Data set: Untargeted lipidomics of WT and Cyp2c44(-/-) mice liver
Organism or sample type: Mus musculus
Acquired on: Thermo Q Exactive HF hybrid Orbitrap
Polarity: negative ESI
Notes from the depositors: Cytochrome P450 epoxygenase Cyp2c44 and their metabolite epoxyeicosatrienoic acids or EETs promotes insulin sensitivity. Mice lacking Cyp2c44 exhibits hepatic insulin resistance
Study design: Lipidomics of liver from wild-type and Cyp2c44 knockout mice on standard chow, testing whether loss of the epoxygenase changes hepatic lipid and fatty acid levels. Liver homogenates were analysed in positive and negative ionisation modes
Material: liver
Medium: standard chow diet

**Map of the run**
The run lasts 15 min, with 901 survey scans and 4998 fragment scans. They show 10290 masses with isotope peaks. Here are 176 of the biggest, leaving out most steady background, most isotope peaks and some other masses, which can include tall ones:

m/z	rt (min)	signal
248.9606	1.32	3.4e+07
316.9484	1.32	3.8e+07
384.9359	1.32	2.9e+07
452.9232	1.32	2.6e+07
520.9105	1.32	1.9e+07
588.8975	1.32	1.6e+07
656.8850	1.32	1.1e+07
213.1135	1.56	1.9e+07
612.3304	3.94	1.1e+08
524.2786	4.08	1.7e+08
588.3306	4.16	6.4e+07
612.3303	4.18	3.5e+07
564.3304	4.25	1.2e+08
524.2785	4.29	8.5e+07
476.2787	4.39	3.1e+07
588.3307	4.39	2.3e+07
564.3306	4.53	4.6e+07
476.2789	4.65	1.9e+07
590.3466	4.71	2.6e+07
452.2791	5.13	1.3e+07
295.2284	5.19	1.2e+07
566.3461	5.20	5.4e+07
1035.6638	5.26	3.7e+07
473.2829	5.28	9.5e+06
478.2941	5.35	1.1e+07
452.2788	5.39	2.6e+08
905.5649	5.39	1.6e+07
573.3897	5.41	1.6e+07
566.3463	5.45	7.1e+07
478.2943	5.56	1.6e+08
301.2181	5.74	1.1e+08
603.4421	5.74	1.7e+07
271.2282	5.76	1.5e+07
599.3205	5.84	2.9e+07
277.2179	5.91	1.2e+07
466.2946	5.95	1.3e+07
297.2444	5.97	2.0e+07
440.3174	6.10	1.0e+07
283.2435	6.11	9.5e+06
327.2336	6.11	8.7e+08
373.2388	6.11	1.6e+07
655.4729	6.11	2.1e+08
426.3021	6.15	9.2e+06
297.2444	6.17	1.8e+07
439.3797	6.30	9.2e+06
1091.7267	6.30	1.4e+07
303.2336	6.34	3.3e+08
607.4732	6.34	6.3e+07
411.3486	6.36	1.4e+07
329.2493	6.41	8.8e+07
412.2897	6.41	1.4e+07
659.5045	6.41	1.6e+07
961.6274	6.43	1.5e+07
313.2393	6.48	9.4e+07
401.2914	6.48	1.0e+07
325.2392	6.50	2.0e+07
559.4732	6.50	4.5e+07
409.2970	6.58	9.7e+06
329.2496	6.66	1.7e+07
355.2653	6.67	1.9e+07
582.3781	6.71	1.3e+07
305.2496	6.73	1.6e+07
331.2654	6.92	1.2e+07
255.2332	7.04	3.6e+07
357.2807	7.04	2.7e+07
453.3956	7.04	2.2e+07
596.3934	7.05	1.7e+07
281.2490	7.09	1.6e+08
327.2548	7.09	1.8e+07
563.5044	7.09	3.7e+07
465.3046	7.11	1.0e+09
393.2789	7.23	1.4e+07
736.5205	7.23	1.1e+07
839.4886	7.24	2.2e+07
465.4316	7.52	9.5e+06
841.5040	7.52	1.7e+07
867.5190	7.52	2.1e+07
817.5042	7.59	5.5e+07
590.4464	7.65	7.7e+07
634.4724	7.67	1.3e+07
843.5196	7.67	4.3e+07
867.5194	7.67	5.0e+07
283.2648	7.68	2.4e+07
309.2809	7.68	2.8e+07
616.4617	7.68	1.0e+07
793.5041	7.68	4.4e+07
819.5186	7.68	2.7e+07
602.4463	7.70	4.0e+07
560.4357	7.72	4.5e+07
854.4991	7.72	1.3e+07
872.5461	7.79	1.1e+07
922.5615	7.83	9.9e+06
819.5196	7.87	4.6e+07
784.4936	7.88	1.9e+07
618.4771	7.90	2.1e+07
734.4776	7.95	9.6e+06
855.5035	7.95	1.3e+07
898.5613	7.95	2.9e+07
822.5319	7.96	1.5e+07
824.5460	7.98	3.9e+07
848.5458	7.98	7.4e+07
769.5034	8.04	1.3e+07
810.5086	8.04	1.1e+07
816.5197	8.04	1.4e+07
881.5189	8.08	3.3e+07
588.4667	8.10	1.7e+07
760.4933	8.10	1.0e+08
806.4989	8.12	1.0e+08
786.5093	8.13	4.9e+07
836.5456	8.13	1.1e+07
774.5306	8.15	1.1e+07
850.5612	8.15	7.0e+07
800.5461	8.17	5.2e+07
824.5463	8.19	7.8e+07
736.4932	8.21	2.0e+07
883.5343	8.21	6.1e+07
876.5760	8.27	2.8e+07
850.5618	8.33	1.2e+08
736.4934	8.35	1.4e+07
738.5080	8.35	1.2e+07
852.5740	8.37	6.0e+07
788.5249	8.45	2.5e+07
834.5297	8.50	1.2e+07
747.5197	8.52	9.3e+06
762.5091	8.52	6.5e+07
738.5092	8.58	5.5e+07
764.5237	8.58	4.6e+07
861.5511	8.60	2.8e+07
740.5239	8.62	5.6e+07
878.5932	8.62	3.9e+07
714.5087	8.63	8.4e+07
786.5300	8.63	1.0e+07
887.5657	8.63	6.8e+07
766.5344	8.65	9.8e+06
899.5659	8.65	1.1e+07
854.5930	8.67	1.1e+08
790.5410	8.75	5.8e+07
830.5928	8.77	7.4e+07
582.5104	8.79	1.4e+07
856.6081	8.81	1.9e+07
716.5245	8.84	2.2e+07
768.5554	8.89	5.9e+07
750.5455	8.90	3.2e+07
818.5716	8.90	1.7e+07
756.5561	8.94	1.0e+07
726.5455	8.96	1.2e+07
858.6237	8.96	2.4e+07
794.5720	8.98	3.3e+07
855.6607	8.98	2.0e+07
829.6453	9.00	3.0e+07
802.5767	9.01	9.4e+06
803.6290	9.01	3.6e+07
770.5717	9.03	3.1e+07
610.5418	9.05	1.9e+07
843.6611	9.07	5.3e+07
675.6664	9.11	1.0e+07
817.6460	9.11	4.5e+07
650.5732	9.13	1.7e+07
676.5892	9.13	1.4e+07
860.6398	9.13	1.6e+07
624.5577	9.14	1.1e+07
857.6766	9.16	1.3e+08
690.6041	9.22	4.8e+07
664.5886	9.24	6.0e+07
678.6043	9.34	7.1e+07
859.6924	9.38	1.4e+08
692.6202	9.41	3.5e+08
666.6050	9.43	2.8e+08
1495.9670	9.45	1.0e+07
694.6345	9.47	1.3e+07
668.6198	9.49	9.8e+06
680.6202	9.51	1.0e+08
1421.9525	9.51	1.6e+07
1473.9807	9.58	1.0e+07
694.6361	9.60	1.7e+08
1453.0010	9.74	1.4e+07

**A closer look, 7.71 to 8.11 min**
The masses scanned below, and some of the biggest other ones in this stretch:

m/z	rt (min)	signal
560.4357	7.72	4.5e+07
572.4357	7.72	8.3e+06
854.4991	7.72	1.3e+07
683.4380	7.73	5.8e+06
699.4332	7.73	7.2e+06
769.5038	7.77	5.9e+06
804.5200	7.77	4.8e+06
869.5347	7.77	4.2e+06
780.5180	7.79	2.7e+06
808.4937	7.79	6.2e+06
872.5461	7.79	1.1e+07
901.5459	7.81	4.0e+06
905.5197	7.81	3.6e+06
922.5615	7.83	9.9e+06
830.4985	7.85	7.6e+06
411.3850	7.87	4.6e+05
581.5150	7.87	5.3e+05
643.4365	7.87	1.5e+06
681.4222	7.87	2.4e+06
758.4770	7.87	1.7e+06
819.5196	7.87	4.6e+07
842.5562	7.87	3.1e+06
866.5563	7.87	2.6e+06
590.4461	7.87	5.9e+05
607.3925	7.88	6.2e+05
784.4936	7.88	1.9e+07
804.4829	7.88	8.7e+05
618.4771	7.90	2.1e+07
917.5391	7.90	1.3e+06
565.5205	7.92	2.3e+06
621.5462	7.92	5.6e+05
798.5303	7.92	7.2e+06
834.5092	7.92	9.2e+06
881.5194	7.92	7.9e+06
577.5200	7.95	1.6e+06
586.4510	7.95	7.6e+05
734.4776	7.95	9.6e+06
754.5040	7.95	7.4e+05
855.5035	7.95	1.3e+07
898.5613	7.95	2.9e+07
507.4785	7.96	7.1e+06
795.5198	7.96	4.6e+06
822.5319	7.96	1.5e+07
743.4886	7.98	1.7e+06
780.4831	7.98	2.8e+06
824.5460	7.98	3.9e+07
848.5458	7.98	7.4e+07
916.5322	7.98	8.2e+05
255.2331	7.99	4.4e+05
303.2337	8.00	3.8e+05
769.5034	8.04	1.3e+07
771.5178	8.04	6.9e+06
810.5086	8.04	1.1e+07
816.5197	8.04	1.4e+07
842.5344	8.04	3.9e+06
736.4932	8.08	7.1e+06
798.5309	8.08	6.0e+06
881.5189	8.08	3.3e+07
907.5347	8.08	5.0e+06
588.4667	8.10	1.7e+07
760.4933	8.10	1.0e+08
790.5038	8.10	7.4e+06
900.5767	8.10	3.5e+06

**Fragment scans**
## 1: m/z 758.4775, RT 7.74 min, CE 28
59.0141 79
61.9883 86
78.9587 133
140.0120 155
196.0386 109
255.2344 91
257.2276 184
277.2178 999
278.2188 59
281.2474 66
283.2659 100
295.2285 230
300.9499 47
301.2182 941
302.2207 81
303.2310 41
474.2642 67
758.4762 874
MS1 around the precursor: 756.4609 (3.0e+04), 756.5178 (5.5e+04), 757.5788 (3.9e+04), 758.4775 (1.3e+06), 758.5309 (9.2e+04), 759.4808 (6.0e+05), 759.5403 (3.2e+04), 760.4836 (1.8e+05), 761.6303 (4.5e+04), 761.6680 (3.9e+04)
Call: Fragment formulas: 301.2182 C20H29O2-, 295.2285 C18H31O3-, 277.2178 C18H29O2-, 257.2276 C19H29-, 140.0120 C2H7NO4P-, 78.9587 O3P-. PE 18:3_20:5, C43H70NO8P, [M-H]-; phosphatidylethanolamine by its class-specific fragments. Double-bond positions are not determined.

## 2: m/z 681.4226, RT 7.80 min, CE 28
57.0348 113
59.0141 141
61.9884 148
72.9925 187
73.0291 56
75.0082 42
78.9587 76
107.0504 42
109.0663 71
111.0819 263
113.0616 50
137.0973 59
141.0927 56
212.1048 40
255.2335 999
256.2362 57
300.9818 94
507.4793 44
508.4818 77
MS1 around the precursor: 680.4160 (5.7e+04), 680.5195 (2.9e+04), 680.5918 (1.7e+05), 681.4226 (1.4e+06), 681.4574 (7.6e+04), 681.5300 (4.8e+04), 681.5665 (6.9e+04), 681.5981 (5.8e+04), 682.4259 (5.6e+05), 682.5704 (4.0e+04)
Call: By mass alone: 137.0973 C9H13O-, 111.0819 C7H11O-, 109.0663 C7H9O-, 59.0141 C2H3O2-, 57.0348 C3H5O-.

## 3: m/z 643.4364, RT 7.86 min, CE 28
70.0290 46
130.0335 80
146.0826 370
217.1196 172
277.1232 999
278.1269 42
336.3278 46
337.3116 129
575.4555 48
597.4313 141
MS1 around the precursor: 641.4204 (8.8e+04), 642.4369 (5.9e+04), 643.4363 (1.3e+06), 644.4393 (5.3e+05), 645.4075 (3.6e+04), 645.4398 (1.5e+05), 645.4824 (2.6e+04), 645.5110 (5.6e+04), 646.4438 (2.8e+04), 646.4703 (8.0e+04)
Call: Ion formula probably C34H63N2O7S-. Confidence 0.89.

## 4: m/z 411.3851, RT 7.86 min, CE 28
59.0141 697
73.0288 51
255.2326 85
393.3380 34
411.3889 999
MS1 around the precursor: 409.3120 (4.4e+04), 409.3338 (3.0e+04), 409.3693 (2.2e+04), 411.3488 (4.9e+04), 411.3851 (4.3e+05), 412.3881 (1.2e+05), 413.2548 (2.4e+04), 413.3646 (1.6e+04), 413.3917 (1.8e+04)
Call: Formula candidates: C26H51O3-, score 0.87. Top candidate: [M-H]- of C26H52O3. By mass alone: 59.0141 C2H3O2-.

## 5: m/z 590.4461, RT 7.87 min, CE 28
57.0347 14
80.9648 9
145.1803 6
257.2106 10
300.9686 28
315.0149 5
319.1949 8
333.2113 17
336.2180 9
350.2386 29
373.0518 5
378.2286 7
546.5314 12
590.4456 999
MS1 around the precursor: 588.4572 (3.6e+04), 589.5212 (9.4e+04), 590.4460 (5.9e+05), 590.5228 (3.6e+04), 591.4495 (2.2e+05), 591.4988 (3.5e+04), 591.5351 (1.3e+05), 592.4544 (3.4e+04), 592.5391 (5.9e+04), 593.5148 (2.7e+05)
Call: Ion formula probably C32H64NO6S-. This scan alone may not settle the call.

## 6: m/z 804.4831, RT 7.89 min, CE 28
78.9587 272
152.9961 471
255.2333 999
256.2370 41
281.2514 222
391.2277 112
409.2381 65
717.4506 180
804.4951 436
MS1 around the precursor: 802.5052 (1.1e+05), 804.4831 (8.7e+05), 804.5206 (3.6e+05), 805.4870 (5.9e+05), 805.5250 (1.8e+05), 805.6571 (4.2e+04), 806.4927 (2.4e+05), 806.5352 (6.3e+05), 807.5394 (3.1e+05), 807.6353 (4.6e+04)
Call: Elutes with scan 1, and together they fit one molecule, C43H70NO8P, as [M-H]- there and [M+HCOO]- here. The ion is then C44H71NO10P-.

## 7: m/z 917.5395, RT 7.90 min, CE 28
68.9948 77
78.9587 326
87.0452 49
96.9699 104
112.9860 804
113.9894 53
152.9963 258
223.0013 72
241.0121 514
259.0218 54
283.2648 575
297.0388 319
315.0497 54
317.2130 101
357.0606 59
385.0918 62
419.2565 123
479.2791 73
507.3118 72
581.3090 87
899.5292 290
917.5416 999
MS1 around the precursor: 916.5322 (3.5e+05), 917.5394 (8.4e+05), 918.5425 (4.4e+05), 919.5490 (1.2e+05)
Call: Assigned product ions: 283.2648 C18H35O2-, 241.0121 C6H10O8P-, 78.9587 O3P-. Ion formula probably C47H82O15P-. Confidence 0.84. Class: Glycerophospholipids.

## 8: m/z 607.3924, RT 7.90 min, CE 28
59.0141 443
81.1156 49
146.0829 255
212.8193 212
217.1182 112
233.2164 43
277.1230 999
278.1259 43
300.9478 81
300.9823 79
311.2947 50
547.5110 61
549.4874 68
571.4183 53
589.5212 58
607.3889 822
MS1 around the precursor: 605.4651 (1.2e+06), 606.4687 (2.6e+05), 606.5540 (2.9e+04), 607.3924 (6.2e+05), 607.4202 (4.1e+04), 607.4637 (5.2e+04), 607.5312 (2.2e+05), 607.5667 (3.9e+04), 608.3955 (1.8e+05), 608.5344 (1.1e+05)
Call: By mass alone: 146.0829 C6H12NO3-, 59.0141 C2H3O2-.

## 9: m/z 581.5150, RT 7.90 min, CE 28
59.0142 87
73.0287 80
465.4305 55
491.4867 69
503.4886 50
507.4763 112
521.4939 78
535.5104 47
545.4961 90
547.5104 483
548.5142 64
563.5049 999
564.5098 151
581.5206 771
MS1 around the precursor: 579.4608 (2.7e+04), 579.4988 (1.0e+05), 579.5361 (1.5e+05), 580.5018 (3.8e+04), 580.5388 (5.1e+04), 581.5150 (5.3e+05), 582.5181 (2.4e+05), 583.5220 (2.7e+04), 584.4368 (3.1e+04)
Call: Formula candidates: C36H69O5-, score 0.96. Top candidate: [M-H]- of C36H70O5. Under C36H69O5-: fragment formulas: 563.5049 C36H67O4-, 545.4961 C36H65O3-, 59.0142 C2H3O2-. Losses from the precursor: H2O to 563.5049.

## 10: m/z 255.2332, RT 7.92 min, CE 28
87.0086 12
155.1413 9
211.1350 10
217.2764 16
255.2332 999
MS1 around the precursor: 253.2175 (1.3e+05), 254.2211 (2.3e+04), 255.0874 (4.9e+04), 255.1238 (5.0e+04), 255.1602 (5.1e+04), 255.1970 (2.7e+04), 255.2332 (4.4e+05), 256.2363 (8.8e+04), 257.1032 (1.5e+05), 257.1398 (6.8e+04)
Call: Ion formula probably C16H31O2-.

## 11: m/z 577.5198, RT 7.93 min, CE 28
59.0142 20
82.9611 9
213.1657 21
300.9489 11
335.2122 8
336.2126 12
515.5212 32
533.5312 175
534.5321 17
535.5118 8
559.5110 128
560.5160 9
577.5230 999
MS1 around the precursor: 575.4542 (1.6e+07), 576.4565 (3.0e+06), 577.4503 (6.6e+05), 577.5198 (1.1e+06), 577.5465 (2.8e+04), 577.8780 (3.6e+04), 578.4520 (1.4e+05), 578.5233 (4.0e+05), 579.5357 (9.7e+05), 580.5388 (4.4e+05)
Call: A weak lead: FA 37:2;O2, C37H70O4, [M-H]-. Confidence 0.53.

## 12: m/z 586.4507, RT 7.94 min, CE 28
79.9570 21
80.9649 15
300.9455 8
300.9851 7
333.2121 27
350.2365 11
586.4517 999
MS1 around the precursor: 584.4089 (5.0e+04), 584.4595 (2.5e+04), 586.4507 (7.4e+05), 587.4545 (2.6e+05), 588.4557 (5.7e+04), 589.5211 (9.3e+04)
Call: Likely CCCCCCC=CCCCCCCCC(=O)NC(CS(=O)(=O)O)C(O)CCCCCCCCCCCCCC or a close isomer (C33H65NO5S, [M-H]-). Confidence 0.73. Class: Fatty Acyls.

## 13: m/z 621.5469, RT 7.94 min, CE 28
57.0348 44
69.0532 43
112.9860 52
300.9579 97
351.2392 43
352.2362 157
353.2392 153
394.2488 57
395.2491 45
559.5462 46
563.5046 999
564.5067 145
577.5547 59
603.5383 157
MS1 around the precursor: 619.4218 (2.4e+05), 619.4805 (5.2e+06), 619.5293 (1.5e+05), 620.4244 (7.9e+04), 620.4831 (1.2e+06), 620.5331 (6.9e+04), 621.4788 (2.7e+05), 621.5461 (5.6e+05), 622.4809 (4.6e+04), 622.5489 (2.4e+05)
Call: C39H73O5-; most likely C39H74O5 as [M-H]-. No structure assigned. Confidence 0.81.

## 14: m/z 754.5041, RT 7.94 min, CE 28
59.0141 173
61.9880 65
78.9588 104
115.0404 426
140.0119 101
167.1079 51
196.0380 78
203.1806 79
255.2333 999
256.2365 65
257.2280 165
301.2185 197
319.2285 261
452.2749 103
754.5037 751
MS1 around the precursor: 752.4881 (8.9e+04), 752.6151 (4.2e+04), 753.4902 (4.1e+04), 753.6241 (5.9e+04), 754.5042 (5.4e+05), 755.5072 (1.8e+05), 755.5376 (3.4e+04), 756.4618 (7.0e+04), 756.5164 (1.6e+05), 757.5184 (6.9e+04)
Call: C41H73NO9P-; most likely C41H74NO9P as [M-H]-. No structure assigned. Confidence 0.99. Class: Glycerophospholipids.

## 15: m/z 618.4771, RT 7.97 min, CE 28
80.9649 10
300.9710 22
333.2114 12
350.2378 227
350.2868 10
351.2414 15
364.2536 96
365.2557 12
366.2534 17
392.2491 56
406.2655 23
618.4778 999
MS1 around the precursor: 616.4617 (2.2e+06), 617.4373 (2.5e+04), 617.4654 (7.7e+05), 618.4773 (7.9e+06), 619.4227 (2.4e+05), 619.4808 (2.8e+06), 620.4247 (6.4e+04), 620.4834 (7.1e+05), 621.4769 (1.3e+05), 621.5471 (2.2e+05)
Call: Assigned product ions: 364.2536 C18H38NO4S-, 350.2378 C17H36NO4S-. C34H68NO6S-; most likely C34H69NO6S as [M-H]-. No structure assigned. Confidence 0.76. Class: Fatty Acyls.
Chance of each structure for C34H69NO6S [M-H]-:
  Sulfobacin A, CC(C)CCCCCCCCCCCC(O)CC(=O)NC(CS(=O)(=O)O)C(O)CCCCCCCCCCCC(C)C (0.49)
  something else (0.51)

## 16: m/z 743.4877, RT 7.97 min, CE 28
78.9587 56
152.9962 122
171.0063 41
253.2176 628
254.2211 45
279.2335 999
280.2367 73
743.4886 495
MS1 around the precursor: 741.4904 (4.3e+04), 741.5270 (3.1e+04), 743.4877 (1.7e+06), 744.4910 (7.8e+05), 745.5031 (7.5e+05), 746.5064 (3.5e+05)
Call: PG 16:1_18:2, C40H73O10P, [M-H]-; phosphatidylglycerol (or its isomer BMP) by its class-specific fragments.

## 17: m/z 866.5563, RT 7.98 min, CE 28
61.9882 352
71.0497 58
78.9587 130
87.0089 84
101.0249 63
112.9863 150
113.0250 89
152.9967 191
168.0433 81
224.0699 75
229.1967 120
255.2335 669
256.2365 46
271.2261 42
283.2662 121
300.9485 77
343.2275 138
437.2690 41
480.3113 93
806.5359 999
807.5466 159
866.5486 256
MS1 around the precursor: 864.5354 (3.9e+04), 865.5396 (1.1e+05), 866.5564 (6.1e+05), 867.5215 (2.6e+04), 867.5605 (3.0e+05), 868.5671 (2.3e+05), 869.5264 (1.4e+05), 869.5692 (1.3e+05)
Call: Fragments: 806.5359 C45H77NO9P-, 255.2335 C16H31O2-. Ion formula C47H81NO11P-; adduct and structure open. Confidence 0.99. Class: Glycerophospholipids.

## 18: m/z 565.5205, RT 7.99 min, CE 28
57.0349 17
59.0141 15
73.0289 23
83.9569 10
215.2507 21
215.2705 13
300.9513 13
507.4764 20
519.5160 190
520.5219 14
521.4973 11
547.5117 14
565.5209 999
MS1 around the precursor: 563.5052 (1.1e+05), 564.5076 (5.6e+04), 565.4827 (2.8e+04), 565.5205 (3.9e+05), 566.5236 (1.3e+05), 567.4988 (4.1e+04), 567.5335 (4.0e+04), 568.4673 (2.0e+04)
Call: Ion formula C36H69O4-; adduct and structure open. Confidence 0.99. Class: Fatty Acyls.

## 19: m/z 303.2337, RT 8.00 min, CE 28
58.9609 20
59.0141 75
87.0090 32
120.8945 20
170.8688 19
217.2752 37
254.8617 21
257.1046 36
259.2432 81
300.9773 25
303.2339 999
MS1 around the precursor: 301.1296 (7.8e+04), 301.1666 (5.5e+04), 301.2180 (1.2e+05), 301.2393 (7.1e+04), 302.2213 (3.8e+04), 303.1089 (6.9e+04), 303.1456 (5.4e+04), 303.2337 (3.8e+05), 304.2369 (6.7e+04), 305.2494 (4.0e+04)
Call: Ion formula C20H31O2-; adduct and structure open. This scan alone may not settle the call.

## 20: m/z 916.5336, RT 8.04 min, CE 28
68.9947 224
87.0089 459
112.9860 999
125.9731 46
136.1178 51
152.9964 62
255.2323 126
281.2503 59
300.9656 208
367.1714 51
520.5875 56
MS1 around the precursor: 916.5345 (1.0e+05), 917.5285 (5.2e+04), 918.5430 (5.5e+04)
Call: Ion formula probably C48H80NNaO12P-. This ion alone may not settle the call. Confidence 0.61.

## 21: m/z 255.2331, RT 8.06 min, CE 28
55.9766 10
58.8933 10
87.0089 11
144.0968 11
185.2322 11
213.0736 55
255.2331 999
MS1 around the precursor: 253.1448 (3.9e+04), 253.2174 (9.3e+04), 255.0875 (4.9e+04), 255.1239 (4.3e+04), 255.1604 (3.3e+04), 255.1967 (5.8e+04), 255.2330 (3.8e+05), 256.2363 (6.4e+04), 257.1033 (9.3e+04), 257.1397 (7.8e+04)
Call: Ion formula probably C16H31O2-. Possibly formed in the source.

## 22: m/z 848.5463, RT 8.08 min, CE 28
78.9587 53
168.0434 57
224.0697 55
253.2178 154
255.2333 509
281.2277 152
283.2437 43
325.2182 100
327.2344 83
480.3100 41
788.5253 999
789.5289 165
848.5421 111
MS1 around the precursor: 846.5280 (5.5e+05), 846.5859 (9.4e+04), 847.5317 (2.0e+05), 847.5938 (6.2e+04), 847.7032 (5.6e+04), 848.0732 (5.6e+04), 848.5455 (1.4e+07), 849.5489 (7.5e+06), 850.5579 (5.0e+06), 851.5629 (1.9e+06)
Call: Fragment formulas: 788.5253 C45H75NO8P-, 281.2277 C21H29-, 255.2333 C16H31O2-, 253.2178 C16H29O2-. A weak lead: PC 38:7, C46H78NO8P, [M+HCOO]-. Confidence 0.59.

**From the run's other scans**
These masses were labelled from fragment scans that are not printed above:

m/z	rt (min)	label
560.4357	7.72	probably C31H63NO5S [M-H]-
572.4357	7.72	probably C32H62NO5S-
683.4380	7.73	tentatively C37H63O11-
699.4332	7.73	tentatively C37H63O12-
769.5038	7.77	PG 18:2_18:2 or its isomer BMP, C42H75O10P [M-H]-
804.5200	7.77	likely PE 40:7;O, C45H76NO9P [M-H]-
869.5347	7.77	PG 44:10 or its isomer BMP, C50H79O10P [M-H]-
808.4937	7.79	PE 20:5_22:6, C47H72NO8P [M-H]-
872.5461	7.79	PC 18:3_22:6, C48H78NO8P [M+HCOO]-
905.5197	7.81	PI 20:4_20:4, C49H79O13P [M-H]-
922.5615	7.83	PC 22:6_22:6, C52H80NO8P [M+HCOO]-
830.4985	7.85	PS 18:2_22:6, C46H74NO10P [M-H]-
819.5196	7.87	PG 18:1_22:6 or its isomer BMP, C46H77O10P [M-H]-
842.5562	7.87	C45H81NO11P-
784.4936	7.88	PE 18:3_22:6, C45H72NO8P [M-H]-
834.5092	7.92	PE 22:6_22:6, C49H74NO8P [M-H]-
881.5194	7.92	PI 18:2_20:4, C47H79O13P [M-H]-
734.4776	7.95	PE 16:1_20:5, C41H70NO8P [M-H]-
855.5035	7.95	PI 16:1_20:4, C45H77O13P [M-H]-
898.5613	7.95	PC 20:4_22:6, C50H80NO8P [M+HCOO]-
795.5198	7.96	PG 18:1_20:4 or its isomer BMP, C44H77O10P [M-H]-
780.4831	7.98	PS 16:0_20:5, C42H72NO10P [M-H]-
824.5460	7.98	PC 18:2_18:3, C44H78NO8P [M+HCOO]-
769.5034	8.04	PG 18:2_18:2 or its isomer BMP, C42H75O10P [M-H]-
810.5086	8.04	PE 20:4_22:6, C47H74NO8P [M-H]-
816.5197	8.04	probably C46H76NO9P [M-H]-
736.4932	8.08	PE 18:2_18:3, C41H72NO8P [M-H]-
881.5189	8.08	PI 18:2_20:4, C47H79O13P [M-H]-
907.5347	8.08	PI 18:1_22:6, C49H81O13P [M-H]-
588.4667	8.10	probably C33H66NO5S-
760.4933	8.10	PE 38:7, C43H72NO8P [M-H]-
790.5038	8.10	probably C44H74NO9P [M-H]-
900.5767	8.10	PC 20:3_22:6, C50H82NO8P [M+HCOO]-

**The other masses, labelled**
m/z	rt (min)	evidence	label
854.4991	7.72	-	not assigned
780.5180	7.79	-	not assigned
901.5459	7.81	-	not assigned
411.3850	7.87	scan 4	not assigned
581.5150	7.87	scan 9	not assigned
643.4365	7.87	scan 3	tentatively C34H63N2O7S-
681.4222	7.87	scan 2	not assigned
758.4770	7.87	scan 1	PE 18:3_20:5, C43H70NO8P [M-H]-
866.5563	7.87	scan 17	C47H81NO11P-
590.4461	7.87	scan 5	tentatively C32H64NO6S-
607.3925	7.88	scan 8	not assigned
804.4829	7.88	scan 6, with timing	probably [M+HCOO]- of the molecule that gives 758.4770 (PE 18:3_20:5)
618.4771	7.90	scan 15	probably C34H69NO6S [M-H]-
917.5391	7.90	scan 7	tentatively C47H82O15P-
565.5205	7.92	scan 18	C36H69O4-
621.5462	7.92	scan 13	probably C39H74O5 [M-H]-
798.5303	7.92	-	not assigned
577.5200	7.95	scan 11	tentatively FA 37:2;O2, C37H70O4 [M-H]-
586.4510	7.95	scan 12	likely CCCCCCC=CCCCCCCCC(=O)NC(CS(=O)(=O)O)C(O)CCCCCCCCCCCCCC or an isomer, C33H65NO5S [M-H]-
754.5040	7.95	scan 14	probably C41H74NO9P [M-H]-
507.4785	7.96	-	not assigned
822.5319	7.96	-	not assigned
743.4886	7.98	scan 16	PG 16:1_18:2 or its isomer BMP, C40H73O10P [M-H]-
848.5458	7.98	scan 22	tentatively PC 38:7, C46H78NO8P [M+HCOO]-
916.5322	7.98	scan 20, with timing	probably [M+HCOO+HCOONa]- of the molecule that gives 848.5458 (tentatively PC 38:7)
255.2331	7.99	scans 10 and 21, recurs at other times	tentatively C16H31O2- (perhaps background, or a peak's tail)
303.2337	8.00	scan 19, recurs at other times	probably C20H31O2- (perhaps background, or a peak's tail)
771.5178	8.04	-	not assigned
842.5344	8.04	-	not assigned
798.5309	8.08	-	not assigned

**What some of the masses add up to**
- At 7.87 min, 2 masses probably come from one molecule, PE 18:3_20:5 (C43H70NO8P): 758.4770 [M-H]- and 804.4829 [M+HCOO]-.
- At 7.98 min, 2 masses probably come from one molecule, tentatively PC 38:7 (C46H78NO8P): 848.5458 [M+HCOO]- and 916.5322 [M+HCOO+HCOONa]-.